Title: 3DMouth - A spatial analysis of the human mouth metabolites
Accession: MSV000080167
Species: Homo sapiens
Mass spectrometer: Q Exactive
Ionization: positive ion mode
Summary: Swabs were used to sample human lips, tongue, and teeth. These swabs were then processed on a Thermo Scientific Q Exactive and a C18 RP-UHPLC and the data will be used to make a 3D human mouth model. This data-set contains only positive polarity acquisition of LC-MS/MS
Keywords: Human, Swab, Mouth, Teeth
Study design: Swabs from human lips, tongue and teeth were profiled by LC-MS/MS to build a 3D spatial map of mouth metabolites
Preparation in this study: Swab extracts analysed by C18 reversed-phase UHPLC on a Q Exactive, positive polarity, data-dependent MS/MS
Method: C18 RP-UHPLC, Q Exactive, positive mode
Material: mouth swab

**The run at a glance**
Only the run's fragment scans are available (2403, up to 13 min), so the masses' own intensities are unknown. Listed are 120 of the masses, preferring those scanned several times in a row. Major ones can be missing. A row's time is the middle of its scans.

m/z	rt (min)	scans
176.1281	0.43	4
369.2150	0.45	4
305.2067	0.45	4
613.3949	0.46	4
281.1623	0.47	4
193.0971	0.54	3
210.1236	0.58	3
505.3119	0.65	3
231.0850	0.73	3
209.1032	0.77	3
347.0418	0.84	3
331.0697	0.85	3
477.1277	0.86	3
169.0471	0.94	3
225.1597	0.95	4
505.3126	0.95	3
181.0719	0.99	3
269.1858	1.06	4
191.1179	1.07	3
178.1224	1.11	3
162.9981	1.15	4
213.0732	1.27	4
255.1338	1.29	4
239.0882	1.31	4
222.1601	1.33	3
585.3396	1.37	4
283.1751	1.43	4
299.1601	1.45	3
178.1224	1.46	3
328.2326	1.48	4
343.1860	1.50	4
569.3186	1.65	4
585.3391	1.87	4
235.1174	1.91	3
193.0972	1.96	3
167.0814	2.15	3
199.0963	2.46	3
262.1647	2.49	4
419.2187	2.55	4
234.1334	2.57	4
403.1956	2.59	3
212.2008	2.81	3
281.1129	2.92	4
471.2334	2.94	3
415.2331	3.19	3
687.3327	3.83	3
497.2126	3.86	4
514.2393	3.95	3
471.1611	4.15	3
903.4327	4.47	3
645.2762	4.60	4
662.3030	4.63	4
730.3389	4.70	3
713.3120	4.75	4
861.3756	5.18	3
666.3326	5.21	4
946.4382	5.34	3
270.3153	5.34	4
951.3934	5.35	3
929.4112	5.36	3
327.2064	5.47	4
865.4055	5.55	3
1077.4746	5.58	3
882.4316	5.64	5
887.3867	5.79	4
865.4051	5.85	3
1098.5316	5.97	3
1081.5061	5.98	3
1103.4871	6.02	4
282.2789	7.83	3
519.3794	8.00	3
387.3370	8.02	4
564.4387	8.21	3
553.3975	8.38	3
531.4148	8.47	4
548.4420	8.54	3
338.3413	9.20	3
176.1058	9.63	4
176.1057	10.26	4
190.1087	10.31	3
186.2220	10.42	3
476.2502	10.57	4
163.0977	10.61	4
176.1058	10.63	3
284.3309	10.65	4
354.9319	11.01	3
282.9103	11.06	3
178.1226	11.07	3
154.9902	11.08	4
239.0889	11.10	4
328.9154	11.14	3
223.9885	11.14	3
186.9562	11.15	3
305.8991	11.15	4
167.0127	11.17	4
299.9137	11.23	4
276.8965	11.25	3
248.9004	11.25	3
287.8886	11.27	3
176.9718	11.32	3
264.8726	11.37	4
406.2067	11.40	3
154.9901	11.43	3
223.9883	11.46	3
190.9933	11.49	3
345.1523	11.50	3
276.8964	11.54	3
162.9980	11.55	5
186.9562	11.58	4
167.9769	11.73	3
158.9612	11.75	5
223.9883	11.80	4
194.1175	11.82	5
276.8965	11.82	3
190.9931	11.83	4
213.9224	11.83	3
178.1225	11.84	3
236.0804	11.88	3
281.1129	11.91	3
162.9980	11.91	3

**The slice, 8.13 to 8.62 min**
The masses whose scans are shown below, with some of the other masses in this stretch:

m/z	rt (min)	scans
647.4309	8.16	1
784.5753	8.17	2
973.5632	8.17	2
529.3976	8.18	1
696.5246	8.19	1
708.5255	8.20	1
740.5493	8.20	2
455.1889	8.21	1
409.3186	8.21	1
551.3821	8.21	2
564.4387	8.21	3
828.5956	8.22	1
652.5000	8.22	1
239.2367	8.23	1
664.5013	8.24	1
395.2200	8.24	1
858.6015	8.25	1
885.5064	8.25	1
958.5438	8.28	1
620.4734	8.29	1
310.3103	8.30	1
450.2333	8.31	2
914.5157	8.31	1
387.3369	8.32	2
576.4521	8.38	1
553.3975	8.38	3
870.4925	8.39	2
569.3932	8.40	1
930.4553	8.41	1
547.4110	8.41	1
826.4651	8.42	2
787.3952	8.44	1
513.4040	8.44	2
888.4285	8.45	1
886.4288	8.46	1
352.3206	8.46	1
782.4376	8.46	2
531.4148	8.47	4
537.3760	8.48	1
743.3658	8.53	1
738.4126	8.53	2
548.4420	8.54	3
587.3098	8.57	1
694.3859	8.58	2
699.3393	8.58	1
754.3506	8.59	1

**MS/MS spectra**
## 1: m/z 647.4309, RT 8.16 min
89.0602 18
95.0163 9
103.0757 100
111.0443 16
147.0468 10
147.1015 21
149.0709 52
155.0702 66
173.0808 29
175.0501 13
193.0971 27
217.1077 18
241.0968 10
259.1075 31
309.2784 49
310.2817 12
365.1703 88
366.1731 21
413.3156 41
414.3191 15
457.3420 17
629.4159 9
Fragments with one fitting formula: 89.0602 C4H9O2+.

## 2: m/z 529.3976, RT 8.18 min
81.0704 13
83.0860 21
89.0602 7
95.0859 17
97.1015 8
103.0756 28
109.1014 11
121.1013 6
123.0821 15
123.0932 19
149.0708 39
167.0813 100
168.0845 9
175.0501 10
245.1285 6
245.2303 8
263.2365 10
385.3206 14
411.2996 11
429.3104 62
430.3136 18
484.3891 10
Tentative composition C32H53N2O4+.

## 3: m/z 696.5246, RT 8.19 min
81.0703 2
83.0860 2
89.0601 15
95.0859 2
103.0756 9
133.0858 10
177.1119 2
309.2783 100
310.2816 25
[M+NH4]+ of C36H70O11; a weak lead is CCCCCCCCC=CCCCCCCCC(=O)OCCOCCOCCOCCOCCOCCOCCOCCOCCO or something close to it. Likely class: Fatty Acyls.

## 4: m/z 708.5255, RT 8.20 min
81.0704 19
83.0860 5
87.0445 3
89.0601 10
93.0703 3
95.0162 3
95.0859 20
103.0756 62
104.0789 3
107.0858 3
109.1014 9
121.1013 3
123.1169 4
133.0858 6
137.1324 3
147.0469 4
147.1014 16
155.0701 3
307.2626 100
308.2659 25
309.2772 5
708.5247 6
Likely formula C37H70O11 ([M+NH4]+, ion C37H74NO11+).
Candidates for C37H70O11 [M+NH4]+, with the chance of each: CCCCCC=CCC=CCCCCCCCC(=O)OCCOCCOCCOCCOCCOCCOCCOCCOCCOC (in silico): 14%; something else: 86%

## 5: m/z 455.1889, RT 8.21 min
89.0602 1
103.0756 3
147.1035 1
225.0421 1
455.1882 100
Tentatively 1,4,7,14,17,20-hexaoxacyclohexacosane-8,13,21,26-tetrone, O=C1CCCCC(=O)OCCOCCOC(=O)CCCCC(=O)OCCOCCO1 (C20H32O10, [M+Na]+). Another ion of the same compound would help confirm this.

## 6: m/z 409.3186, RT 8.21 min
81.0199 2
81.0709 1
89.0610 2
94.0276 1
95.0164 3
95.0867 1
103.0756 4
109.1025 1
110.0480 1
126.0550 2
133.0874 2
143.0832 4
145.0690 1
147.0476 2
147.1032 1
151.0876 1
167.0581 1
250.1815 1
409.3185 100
The ion is C25H42N2NaO+. Another ion of the same compound would help confirm this.

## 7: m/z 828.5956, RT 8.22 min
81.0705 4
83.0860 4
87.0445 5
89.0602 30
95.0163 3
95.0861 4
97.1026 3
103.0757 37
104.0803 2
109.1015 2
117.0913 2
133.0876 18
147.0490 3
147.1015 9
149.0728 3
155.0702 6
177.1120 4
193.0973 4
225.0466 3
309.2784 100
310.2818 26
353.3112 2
[M+NH4]+ of C42H82O14; a weak lead is CCCCCCCCC=CCCCCCCCC(=O)OCCOCCOCCOCCOCCOCCOCCOCCOCCOCCOCCOCCO or something close to it.

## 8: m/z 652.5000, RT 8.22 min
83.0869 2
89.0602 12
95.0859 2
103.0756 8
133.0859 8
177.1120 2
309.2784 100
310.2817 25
[M+NH4]+ of C34H66O10; a weak lead is CCCCCCCCC=CCCCCCCCC(=O)OCCOCCOCCOCCOCCOCCOCCOCCO or something close to it. Likely class: Fatty Acyls.

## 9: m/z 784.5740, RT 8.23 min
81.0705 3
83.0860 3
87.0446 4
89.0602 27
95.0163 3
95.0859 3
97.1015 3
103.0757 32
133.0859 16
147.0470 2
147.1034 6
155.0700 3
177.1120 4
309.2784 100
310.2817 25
Likely formula C40H78O13 ([M+NH4]+, ion C40H82NO13+).
Candidates for C40H78O13 [M+NH4]+, with the chance of each: CCCCCCCCC=CCCCCCCCC(=O)OCCOCCOCCOCCOCCOCCOCCOCCOCCOCCOCCO (in silico): 11%; something else: 89%

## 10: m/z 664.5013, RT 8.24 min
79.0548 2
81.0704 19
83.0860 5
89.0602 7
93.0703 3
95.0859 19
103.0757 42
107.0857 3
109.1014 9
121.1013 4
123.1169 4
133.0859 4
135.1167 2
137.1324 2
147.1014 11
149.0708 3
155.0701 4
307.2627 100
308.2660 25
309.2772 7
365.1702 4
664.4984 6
Tentative composition C35H70NO10+.
Candidates for C35H66O10 [M+NH4]+, with the chance of each: CCCCCC=CCC=CCCCCCCCC(=O)OCCOCCOCCOCCOCCOCCOCCOCCOC (in silico): 14%; something else: 86%

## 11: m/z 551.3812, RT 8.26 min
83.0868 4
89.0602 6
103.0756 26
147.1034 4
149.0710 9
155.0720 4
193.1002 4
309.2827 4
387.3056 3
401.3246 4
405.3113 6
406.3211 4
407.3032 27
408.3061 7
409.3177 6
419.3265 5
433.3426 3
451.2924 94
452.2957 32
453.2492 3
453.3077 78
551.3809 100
Tentative composition C32H52N2NaO4+. Another ion of the same compound would help confirm this.

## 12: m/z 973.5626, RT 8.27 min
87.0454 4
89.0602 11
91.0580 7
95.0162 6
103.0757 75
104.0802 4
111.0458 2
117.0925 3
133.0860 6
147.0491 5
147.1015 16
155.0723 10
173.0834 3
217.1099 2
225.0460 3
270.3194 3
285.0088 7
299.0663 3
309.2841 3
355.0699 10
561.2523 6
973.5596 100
Fragments with one fitting formula: 89.0602 C4H9O2+, 87.0454 C4H7O2+.

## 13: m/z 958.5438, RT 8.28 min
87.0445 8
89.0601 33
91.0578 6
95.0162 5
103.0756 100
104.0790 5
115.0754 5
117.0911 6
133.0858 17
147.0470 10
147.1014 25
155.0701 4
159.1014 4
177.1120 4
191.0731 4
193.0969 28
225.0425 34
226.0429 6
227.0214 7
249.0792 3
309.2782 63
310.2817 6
Fragments with one fitting formula: 89.0601 C4H9O2+, 87.0445 C4H7O2+.

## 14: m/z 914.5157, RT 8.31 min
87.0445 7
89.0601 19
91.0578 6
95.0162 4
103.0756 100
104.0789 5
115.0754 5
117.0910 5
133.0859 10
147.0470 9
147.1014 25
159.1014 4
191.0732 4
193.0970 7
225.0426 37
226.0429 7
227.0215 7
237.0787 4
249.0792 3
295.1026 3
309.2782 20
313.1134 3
Fragments with one fitting formula: 89.0601 C4H9O2+, 87.0445 C4H7O2+.

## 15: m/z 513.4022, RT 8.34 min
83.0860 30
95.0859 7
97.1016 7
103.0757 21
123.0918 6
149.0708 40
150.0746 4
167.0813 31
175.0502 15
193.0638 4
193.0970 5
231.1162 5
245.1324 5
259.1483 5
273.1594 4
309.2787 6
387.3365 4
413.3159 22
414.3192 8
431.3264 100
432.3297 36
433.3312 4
Tentative composition C32H53N2O3+.

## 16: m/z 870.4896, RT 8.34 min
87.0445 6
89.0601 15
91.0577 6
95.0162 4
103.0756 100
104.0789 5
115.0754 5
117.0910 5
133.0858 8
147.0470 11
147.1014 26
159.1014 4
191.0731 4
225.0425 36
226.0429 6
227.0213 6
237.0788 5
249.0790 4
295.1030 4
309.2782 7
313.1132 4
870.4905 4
Fragments with one fitting formula: 89.0601 C4H9O2+, 87.0445 C4H7O2+.

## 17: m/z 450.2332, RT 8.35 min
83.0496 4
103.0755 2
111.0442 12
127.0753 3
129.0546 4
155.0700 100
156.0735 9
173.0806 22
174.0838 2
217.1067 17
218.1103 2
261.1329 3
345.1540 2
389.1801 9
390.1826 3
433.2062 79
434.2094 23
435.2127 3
Precursor loses NH3 to 433.2062. [M+NH4]+ of C20H32O10, probably 1,4,7,14,17,20-hexaoxacyclohexacosane-8,13,21,26-tetrone, O=C1CCCCC(=O)OCCOCCOC(=O)CCCCC(=O)OCCOCCO1. Likely class: Carboxylic acids and derivatives.
Candidates for C20H32O10 [M+NH4]+, with the chance of each: 1,4,7,14,17,20-hexaoxacyclohexacosane-8,13,21,26-tetrone, O=C1CCCCC(=O)OCCOCCOC(=O)CCCCC(=O)OCCOCCO1: 74%; something else: 26%

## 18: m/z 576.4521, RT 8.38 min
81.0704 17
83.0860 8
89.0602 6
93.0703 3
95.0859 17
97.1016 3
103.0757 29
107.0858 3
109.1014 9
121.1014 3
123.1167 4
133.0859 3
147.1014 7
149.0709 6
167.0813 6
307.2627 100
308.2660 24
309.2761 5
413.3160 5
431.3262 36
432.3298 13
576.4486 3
Fragments with one fitting formula: 89.0602 C4H9O2+, 83.0860 C6H11+.

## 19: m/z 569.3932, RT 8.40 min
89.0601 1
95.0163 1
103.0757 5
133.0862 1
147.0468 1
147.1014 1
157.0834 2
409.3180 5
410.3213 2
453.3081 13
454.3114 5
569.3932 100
Tentative composition C32H54N2NaO5+. Another ion of the same compound would help confirm this.

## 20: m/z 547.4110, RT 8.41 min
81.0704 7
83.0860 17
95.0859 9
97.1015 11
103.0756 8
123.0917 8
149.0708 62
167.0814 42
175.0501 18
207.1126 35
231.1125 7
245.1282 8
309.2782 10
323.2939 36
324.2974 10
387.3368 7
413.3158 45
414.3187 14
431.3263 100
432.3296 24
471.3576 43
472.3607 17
Tentative composition C32H55N2O5+.

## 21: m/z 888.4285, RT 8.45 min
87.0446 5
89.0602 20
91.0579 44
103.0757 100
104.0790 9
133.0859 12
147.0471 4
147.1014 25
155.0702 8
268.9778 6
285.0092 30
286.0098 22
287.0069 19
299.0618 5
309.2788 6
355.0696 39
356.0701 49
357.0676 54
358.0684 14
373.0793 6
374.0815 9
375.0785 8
Fragments with one fitting formula: 89.0602 C4H9O2+, 87.0446 C4H7O2+.

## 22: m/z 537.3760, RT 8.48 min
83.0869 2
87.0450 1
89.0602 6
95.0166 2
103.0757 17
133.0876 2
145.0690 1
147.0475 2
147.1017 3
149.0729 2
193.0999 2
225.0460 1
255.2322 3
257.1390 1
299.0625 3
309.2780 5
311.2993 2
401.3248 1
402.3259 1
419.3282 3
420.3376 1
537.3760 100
Likely formula C29H54O7 ([M+Na]+, ion C29H54NaO7+). Likely class: Fatty Acyls. Another ion of the same compound would help confirm this.

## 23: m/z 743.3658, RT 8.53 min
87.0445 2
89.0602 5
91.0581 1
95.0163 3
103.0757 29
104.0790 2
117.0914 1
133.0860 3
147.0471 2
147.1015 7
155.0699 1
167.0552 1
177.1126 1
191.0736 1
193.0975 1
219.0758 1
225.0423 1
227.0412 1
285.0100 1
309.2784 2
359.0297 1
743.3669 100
Fragments with one fitting formula: 89.0602 C4H9O2+, 87.0445 C4H7O2+.

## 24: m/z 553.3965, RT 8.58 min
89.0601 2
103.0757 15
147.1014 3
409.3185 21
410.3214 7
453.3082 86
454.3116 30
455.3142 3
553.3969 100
Likely formula C32H54N2O4 ([M+Na]+, ion C32H54N2NaO4+). Another ion of the same compound would help confirm this.

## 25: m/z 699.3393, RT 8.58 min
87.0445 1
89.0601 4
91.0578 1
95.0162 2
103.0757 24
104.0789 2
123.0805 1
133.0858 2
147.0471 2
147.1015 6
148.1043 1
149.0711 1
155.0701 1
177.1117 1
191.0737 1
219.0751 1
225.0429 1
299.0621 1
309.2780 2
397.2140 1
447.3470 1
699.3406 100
Fragments with one fitting formula: 89.0601 C4H9O2+, 87.0445 C4H7O2+.

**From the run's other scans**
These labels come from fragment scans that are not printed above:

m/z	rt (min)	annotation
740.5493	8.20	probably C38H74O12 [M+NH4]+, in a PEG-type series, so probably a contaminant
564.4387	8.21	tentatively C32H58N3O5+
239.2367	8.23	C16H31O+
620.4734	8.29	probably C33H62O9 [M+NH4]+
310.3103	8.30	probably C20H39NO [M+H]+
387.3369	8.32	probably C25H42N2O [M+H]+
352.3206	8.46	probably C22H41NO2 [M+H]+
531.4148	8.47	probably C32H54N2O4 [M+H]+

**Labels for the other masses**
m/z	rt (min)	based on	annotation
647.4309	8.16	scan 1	not assigned
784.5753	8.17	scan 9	probably C40H78O13 [M+NH4]+, in a PEG-type series, so probably a contaminant
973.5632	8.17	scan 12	not assigned
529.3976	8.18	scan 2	tentatively C32H53N2O4+
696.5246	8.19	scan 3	tentatively CCCCCCCCC=CCCCCCCCC(=O)OCCOCCOCCOCCOCCOCCOCCOCCOCCO or an isomer, C36H70O11 [M+NH4]+, usually a lab contaminant
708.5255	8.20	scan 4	probably C37H70O11 [M+NH4]+
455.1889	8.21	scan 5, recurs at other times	tentatively 1,4,7,14,17,20-hexaoxacyclohexacosane-8,13,21,26-tetrone, C20H32O10 [M+Na]+, usually a lab contaminant (perhaps background, or a peak's tail)
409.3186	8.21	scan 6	probably C25H42N2NaO+
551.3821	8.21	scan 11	tentatively C32H52N2NaO4+
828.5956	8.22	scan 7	tentatively CCCCCCCCC=CCCCCCCCC(=O)OCCOCCOCCOCCOCCOCCOCCOCCOCCOCCOCCOCCO or an isomer, C42H82O14 [M+NH4]+, usually a lab contaminant
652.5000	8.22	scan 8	tentatively CCCCCCCCC=CCCCCCCCC(=O)OCCOCCOCCOCCOCCOCCOCCOCCO or an isomer, C34H66O10 [M+NH4]+, usually a lab contaminant
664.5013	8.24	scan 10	tentatively C35H70NO10+
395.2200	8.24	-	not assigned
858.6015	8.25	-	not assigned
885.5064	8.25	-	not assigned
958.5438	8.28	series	likely a PEG-type polymer or detergent, in a series 44.026 Da apart in neutral mass
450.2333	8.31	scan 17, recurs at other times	likely 1,4,7,14,17,20-hexaoxacyclohexacosane-8,13,21,26-tetrone, C20H32O10 [M+NH4]+, usually a lab contaminant (perhaps background, or a peak's tail)
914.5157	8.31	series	likely a PEG-type polymer or detergent, in a series 44.026 Da apart in neutral mass
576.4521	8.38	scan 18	not assigned
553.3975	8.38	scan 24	probably C32H54N2O4 [M+Na]+
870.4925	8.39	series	likely a PEG-type polymer or detergent, in a series 44.026 Da apart in neutral mass
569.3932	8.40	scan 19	tentatively C32H54N2NaO5+
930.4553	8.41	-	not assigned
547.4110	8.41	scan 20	tentatively C32H55N2O5+
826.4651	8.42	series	likely a PEG-type polymer or detergent, in a series 44.026 Da apart in neutral mass
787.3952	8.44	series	likely a PEG-type polymer or detergent, in a series 44.026 Da apart in neutral mass
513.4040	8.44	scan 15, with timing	probably [M+H-H2O]+ of the molecule that gives 531.4148 (C32H54N2O4)
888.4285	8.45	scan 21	not assigned
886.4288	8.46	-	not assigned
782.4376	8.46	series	likely a PEG-type polymer or detergent, in a series 44.026 Da apart in neutral mass
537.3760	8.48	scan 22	probably C29H54O7 [M+Na]+
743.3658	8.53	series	likely a PEG-type polymer or detergent, in a series 44.026 Da apart in neutral mass
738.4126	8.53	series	likely a PEG-type polymer or detergent, in a series 44.026 Da apart in neutral mass
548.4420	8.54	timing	probably [M+NH4]+ of the molecule that gives 531.4148 (C32H54N2O4)
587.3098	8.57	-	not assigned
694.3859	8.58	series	likely a PEG-type polymer or detergent, in a series 44.026 Da apart in neutral mass
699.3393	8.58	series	likely a PEG-type polymer or detergent, in a series 44.026 Da apart in neutral mass
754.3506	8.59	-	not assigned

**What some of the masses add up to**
- At 8.47 min, 3 masses probably come from one molecule, C32H54N2O4: 531.4148 [M+H]+, 548.4420 [M+NH4]+ and 513.4040 [M+H-H2O]+.